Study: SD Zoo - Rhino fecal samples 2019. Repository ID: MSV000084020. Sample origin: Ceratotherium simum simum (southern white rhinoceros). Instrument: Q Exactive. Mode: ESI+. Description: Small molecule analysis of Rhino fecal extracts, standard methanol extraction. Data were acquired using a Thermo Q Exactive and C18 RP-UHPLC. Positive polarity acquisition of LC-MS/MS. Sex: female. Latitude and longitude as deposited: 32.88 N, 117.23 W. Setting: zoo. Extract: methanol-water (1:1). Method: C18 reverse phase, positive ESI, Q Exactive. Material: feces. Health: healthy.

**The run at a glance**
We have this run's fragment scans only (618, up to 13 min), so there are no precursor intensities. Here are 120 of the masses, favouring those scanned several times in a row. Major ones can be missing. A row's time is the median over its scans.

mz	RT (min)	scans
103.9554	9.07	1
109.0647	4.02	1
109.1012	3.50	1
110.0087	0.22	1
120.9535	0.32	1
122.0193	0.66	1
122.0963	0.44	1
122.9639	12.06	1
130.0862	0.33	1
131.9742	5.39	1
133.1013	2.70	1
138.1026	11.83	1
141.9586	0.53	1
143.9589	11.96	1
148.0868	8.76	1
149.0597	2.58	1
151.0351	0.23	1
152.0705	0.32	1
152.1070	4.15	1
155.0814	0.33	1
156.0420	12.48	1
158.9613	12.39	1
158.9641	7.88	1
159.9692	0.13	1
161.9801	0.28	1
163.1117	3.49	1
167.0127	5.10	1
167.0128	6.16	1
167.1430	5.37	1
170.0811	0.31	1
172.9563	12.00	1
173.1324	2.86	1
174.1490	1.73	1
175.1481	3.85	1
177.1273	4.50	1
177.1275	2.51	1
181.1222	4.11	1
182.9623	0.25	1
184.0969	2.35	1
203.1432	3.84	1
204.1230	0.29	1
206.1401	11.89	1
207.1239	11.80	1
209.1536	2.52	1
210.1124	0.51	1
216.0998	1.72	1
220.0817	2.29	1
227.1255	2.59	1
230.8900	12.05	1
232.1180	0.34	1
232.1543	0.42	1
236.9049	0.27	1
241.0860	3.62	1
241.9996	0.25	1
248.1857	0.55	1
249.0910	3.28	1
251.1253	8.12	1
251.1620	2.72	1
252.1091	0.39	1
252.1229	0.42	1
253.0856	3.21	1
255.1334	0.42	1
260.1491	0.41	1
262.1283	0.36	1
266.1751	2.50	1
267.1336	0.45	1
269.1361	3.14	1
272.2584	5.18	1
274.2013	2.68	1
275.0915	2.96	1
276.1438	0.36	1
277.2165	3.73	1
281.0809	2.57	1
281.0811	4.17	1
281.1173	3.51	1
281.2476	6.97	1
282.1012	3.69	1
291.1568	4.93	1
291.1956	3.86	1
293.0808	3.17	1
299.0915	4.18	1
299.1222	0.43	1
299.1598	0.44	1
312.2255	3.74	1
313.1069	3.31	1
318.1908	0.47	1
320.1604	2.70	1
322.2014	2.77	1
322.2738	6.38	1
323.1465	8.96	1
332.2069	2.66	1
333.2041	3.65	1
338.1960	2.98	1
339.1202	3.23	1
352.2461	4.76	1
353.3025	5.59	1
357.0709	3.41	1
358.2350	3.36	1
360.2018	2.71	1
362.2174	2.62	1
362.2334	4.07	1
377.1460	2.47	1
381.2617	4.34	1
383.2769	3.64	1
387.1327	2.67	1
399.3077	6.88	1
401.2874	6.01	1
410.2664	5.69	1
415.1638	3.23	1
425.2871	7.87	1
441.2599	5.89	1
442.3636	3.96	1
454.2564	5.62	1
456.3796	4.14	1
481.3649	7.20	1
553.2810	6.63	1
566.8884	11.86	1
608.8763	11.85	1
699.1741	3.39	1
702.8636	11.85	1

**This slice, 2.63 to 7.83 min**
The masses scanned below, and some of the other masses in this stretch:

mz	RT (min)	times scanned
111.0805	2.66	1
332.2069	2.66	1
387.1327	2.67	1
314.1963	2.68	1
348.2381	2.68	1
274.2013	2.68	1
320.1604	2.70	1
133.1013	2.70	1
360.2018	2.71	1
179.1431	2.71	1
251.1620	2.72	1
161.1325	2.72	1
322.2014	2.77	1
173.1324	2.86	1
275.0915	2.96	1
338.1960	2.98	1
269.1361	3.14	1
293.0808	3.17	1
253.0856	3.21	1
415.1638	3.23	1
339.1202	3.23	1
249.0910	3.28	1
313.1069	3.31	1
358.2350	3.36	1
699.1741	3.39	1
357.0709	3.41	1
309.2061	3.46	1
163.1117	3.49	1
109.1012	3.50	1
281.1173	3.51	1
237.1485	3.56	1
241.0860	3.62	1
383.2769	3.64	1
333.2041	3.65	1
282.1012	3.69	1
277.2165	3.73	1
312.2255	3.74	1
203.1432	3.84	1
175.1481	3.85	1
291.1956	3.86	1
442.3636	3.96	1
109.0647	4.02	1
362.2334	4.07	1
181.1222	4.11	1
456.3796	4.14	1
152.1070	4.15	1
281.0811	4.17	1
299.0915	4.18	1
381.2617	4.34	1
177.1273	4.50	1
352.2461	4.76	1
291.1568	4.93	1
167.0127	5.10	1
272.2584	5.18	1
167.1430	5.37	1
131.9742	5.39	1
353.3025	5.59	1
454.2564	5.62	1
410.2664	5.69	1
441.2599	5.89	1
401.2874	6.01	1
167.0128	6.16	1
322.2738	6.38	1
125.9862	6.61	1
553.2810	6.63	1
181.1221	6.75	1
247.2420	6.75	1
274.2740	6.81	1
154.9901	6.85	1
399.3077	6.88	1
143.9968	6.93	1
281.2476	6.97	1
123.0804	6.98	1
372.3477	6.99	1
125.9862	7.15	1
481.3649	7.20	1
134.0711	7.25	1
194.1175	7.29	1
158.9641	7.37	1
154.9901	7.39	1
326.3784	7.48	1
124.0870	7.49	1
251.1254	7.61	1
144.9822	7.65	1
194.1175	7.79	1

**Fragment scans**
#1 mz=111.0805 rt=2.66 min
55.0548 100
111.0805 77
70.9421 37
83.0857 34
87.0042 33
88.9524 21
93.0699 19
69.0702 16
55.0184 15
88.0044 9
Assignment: The ion is C7H11O+. Confidence 0.98.
Assigned peaks:
  55.0184 C3H3O+ (C4H8 lost)
  55.0548 C4H7+ (C3H4O lost)
  69.0702 C5H9+ (C2H2O lost)
  83.0857 C6H11+ (CO lost)
  93.0699 C7H9+ (H2O lost)
  111.0805 C7H11O+ precursor

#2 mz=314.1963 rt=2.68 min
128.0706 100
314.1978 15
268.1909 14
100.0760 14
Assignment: The ion is C16H28NO5+. Confidence 0.99.
Assigned peaks:
  100.0760 C5H10NO+
  128.0706 C6H10NO2+
  268.1909 C15H26NO3+ (CH2O2 lost)
  314.1978 C16H28NO5+ precursor

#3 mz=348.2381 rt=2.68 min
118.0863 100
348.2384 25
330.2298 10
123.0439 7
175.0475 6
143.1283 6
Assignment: Ion formula probably C17H34NO6+. Confidence 0.74.
Possible structures for C17H33NO6 [M+H]+ (probability):
  0.37 CCCCC1CCC(C(=O)NCC(CO)(CO)CO)C(O)C1CO
  0.03 CCCCC1CCC(OC(=O)NCC(CO)(CO)CO)C(OC)C1
  0.60 not listed
Assigned peaks:
  118.0863 C5H12NO2+
  123.0439 C7H7O2+
  348.2384 C17H34NO6+ precursor

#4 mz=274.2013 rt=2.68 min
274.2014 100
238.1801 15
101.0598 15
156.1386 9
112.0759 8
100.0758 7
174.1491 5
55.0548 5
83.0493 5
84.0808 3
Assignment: Ion C14H28NO4+, likely [M+H]+ of C14H27NO4; structure open. Confidence 0.99.
Possible structures for C14H27NO4 [M+H]+ (probability):
  0.16 O=C(O)CCCCCCCCNCCCCC(=O)O (in silico)
  0.84 not listed
Assigned peaks:
  55.0548 C4H7+
  83.0493 C5H7O+
  84.0808 C5H10N+
  100.0758 C5H10NO+
  101.0598 C5H9O2+
  112.0759 C6H10NO+
  156.1386 C9H18NO+
  174.1491 C9H20NO2+
  238.1801 C14H24NO2+ (2 H2O lost)
  274.2014 C14H28NO4+ precursor

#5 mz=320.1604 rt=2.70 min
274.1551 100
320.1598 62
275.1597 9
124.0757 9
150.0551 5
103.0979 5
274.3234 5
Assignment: Ion C16H22N3O4+, likely [M+H]+ of C16H21N3O4; structure open. Confidence 0.86.
Assigned peaks:
  124.0757 C7H10NO+
  150.0551 C8H8NO2+
  274.1551 C15H20N3O2+ (CH2O2 lost)
  320.1598 C16H22N3O4+ precursor

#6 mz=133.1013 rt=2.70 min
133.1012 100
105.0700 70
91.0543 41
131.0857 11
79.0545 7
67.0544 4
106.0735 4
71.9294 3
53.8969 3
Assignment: The ion is C10H13+. Confidence 1.00.
Assigned peaks:
  67.0544 C5H7+ (C5H6 lost)
  79.0545 C6H7+ (C4H6 lost)
  91.0543 C7H7+ (C3H6 lost)
  105.0700 C8H9+ (C2H4 lost)
  133.1012 C10H13+ precursor

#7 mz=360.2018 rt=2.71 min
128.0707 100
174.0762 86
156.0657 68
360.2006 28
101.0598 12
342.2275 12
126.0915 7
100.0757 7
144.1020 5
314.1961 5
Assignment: Ion C17H30NO7+, likely [M+H]+ of C17H29NO7; structure open. Confidence 0.90.
Assigned peaks:
  100.0757 C5H10NO+
  101.0598 C5H9O2+
  126.0915 C7H12NO+
  128.0707 C6H10NO2+
  144.1020 C7H14NO2+
  156.0657 C7H10NO3+
  174.0762 C7H12NO4+
  314.1961 C16H28NO5+ (CH2O2 lost)
  360.2006 C17H30NO7+ precursor

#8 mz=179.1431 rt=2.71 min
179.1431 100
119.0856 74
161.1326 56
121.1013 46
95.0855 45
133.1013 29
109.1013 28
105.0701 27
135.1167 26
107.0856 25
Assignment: The ion is C12H19O+. Confidence 1.00.
Assigned peaks:
  95.0855 C7H11+ (C5H8O lost)
  105.0701 C8H9+ (C4H10O lost)
  107.0856 C8H11+ (C4H8O lost)
  109.1013 C8H13+ (C4H6O lost)
  119.0856 C9H11+ (C3H8O lost)
  121.1013 C9H13+ (C3H6O lost)
  133.1013 C10H13+ (C2H6O lost)
  135.1167 C10H15+ (C2H4O lost)
  161.1326 C12H17+ (H2O lost)
  179.1431 C12H19O+ precursor

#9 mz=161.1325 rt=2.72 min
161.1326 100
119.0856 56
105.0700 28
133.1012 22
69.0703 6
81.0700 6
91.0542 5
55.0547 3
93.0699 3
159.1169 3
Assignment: The ion is C12H17+. Confidence 0.99.
Assigned peaks:
  55.0547 C4H7+
  69.0703 C5H9+ (C7H8 lost)
  81.0700 C6H9+ (C6H8 lost)
  91.0542 C7H7+ (C5H10 lost)
  93.0699 C7H9+ (C5H8 lost)
  105.0700 C8H9+ (C4H8 lost)
  119.0856 C9H11+ (C3H6 lost)
  133.1012 C10H13+ (C2H4 lost)
  161.1326 C12H17+ precursor

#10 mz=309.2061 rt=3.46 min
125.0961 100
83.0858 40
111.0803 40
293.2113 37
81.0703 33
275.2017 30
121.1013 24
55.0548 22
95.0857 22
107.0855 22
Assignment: The ion is C18H29O4+. Confidence 0.98.
Assigned peaks:
  55.0548 C4H7+
  81.0703 C6H9+
  83.0858 C6H11+
  95.0857 C7H11+
  107.0855 C8H11+
  111.0803 C7H11O+
  121.1013 C9H13+
  125.0961 C8H13O+

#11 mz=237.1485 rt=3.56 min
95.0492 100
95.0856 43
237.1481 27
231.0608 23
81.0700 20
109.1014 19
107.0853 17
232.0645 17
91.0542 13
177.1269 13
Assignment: The ion is C14H21O3+. Confidence 1.00.
Assigned peaks:
  81.0700 C6H9+
  91.0542 C7H7+
  95.0492 C6H7O+
  95.0856 C7H11+
  107.0853 C8H11+
  109.1014 C8H13+
  177.1269 C12H17O+ (C2H4O2 lost)
  237.1481 C14H21O3+ precursor

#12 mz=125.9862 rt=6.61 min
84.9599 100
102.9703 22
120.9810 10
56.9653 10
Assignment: Likely calcium adduct ion: CaC3H4NO2+. Confidence 0.65.

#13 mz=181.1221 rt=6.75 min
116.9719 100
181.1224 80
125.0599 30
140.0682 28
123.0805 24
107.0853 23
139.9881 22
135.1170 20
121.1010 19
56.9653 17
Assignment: Ion formula probably C11H17O2+.

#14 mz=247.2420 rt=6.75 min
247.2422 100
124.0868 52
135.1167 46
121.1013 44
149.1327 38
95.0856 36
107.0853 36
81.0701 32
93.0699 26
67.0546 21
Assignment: The ion is C18H31+. Confidence 1.00.
Assigned peaks:
  67.0546 C5H7+
  81.0701 C6H9+
  93.0699 C7H9+
  95.0856 C7H11+
  107.0853 C8H11+
  121.1013 C9H13+
  135.1167 C10H15+
  149.1327 C11H17+ (C7H14 lost)
  247.2422 C18H31+ precursor

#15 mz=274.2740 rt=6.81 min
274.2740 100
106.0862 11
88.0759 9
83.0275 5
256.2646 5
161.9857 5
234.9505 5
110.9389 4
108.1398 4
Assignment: [M+H]+ of C16H35NO2; a weak lead is Lauryldiethanolamine, CCCCCCCCCCCCN(CCO)CCO or something close to it. Confidence 0.61.
Assigned peaks:
  88.0759 C4H10NO+
  106.0862 C4H12NO2+
  256.2646 C16H34NO+ (H2O lost)
  274.2740 C16H36NO2+ precursor

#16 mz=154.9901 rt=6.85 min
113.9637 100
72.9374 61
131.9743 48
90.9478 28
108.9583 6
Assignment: Reads as inorganic or metal-containing ion. Confidence 0.80.

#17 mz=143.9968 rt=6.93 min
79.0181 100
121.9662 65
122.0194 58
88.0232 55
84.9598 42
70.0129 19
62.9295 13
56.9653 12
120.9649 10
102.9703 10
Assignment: Fragments with one fitting formula: 79.0181 C5H3O+.

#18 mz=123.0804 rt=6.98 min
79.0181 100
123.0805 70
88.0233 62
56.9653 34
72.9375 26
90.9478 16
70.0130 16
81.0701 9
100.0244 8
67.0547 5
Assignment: Ion C8H11O+, likely [M+H]+ of C8H10O; structure open.

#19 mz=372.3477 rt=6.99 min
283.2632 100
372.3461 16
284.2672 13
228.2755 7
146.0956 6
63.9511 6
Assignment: Ion formula probably C22H46NO3+. Confidence 0.89.
Assigned peaks:
  283.2632 C18H35O2+ (C4H11NO lost)
  372.3461 C22H46NO3+ precursor

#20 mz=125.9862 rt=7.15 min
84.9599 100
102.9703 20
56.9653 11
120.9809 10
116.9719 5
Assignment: Reads as inorganic or metal-containing ion. Confidence 0.80.

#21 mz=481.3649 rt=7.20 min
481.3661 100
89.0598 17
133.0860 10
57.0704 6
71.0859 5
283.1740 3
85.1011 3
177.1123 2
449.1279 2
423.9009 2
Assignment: Formula candidates: C25H54O6P+ 0.61. Top candidate: [M+H]+ of C25H53O6P. Under C25H54O6P+: peaks explained: 85.1011 C6H13+, 71.0859 C5H11+, 57.0704 C4H9+.

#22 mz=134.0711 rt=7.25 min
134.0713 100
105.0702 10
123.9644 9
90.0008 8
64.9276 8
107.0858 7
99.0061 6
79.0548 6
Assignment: Ion formula probably C7H8N3+. This scan alone may not settle the call.

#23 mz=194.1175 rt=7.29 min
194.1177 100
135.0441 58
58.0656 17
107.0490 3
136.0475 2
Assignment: Tentatively (4-carboxyphenyl)methyl-trimethylazanium, C[N+](C)(C)Cc1ccc(C(=O)O)cc1 (C11H16NO2, [M]+). Confidence 0.58.
Possible structures for C11H16NO2 [M]+ (probability):
  0.58 (4-carboxyphenyl)methyl-trimethylazanium, C[N+](C)(C)Cc1ccc(C(=O)O)cc1
  0.06 (3-carboxyphenyl)methyl-trimethylazanium, C[N+](C)(C)Cc1cccc(C(=O)O)c1
  0.36 not listed
Assigned peaks:
  58.0656 C3H8N+
  107.0490 C7H7O+ (C4H9NO lost)
  135.0441 C8H7O2+ (C3H9N lost)
  194.1177 C11H16NO2+ precursor

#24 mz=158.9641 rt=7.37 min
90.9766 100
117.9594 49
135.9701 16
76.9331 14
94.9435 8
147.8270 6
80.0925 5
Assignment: Reads as salt cluster ion. Confidence 0.80.

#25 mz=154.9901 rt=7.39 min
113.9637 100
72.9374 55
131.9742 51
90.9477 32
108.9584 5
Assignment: Reads as inorganic or metal-containing ion. Confidence 0.80.

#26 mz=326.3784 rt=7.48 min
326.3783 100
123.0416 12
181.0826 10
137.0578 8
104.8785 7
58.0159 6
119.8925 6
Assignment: The ion is C22H48N+. This scan alone may not settle the call.

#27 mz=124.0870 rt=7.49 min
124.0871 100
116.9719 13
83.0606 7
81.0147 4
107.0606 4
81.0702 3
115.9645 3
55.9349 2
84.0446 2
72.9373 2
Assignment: The ion is C6H10N3+.

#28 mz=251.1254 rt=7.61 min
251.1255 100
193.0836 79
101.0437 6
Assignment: The ion is C12H20NaO4+. This scan alone may not settle the call. Confidence 0.94.
Assigned peaks:
  193.0836 C9H14NaO3+ (C3H6O lost)
  251.1255 C12H20NaO4+ precursor

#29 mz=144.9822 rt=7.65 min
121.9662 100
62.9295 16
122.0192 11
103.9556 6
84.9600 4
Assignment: Reads as inorganic or metal-containing ion. Confidence 0.80.

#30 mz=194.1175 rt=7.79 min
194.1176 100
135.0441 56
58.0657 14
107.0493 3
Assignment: Tentatively (4-carboxyphenyl)methyl-trimethylazanium, C[N+](C)(C)Cc1ccc(C(=O)O)cc1 (C11H16NO2, [M]+). Confidence 0.58.
Possible structures for C11H16NO2 [M]+ (probability):
  0.58 (4-carboxyphenyl)methyl-trimethylazanium, C[N+](C)(C)Cc1ccc(C(=O)O)cc1
  0.06 (3-carboxyphenyl)methyl-trimethylazanium, C[N+](C)(C)Cc1cccc(C(=O)O)c1
  0.36 not listed
Assigned peaks:
  58.0657 C3H8N+
  107.0493 C7H7O+ (C4H9NO lost)
  135.0441 C8H7O2+ (C3H9N lost)
  194.1176 C11H16NO2+ precursor

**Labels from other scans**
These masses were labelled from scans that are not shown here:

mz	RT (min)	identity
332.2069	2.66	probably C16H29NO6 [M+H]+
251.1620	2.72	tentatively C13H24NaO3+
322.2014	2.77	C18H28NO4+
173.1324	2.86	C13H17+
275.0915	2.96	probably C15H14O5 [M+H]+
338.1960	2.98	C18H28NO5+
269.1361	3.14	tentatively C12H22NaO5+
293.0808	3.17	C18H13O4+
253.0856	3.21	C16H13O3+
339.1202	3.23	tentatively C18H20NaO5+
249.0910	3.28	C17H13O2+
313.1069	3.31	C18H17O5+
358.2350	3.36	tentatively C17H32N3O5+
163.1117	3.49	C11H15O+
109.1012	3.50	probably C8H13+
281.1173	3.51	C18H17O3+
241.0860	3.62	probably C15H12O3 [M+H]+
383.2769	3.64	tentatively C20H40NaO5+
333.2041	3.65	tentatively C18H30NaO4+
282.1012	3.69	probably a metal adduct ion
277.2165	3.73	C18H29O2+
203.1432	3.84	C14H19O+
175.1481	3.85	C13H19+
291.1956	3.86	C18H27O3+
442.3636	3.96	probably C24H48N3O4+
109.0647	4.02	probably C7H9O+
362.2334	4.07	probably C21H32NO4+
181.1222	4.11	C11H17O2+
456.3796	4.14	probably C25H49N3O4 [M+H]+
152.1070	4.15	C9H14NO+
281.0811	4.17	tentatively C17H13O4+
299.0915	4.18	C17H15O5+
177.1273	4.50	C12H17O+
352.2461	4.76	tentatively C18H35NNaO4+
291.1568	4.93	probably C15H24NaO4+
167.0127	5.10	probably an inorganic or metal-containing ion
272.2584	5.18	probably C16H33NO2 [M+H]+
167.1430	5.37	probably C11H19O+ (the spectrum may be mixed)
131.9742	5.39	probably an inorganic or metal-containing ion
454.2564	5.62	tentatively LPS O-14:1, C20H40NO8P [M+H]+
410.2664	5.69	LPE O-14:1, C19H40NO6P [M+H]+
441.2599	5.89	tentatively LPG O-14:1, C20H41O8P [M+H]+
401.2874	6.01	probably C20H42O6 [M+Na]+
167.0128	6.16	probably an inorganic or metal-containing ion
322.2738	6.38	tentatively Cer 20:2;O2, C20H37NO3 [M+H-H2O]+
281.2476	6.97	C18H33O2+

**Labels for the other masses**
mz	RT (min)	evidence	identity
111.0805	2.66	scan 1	C7H11O+
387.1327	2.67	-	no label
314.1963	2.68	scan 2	C16H28NO5+
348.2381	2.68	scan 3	tentatively C17H34NO6+
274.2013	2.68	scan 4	probably C14H27NO4 [M+H]+
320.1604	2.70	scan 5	probably C16H21N3O4 [M+H]+
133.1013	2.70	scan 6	C10H13+
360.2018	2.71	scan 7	probably C17H29NO7 [M+H]+
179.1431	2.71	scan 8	C12H19O+
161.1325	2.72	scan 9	C12H17+
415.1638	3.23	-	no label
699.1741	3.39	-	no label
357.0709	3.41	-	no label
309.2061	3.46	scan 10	C18H29O4+
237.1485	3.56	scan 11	C14H21O3+
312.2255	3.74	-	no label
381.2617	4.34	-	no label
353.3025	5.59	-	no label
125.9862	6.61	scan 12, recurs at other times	probably a calcium adduct ion (perhaps background, or a peak's tail)
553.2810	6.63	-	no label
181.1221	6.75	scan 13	tentatively C11H17O2+
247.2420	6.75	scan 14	C18H31+
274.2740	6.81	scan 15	tentatively Lauryldiethanolamine or an isomer, C16H35NO2 [M+H]+, usually a lab contaminant
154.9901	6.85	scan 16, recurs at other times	probably an inorganic or metal-containing ion (perhaps background, or a peak's tail)
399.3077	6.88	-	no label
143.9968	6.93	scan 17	no label
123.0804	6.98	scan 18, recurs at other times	probably C8H10O [M+H]+ (perhaps background, or a peak's tail)
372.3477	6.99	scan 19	tentatively C22H46NO3+
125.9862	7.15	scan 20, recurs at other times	probably an inorganic or metal-containing ion (perhaps background, or a peak's tail)
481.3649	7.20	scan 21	no label
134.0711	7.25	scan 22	tentatively C7H8N3+
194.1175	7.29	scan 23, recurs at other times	tentatively (4-carboxyphenyl)methyl-trimethylazanium, C11H16NO2 [M]+, usually a lab contaminant (perhaps background, or a peak's tail)
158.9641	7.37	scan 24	probably a salt cluster ion
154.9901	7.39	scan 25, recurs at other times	probably an inorganic or metal-containing ion (perhaps background, or a peak's tail)
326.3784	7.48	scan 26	probably C22H48N+
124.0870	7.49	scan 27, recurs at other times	probably C6H10N3+ (perhaps background, or a peak's tail)
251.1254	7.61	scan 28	probably C12H20NaO4+
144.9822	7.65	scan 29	probably an inorganic or metal-containing ion
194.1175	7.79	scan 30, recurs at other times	tentatively (4-carboxyphenyl)methyl-trimethylazanium, C11H16NO2 [M]+, usually a lab contaminant (perhaps background, or a peak's tail)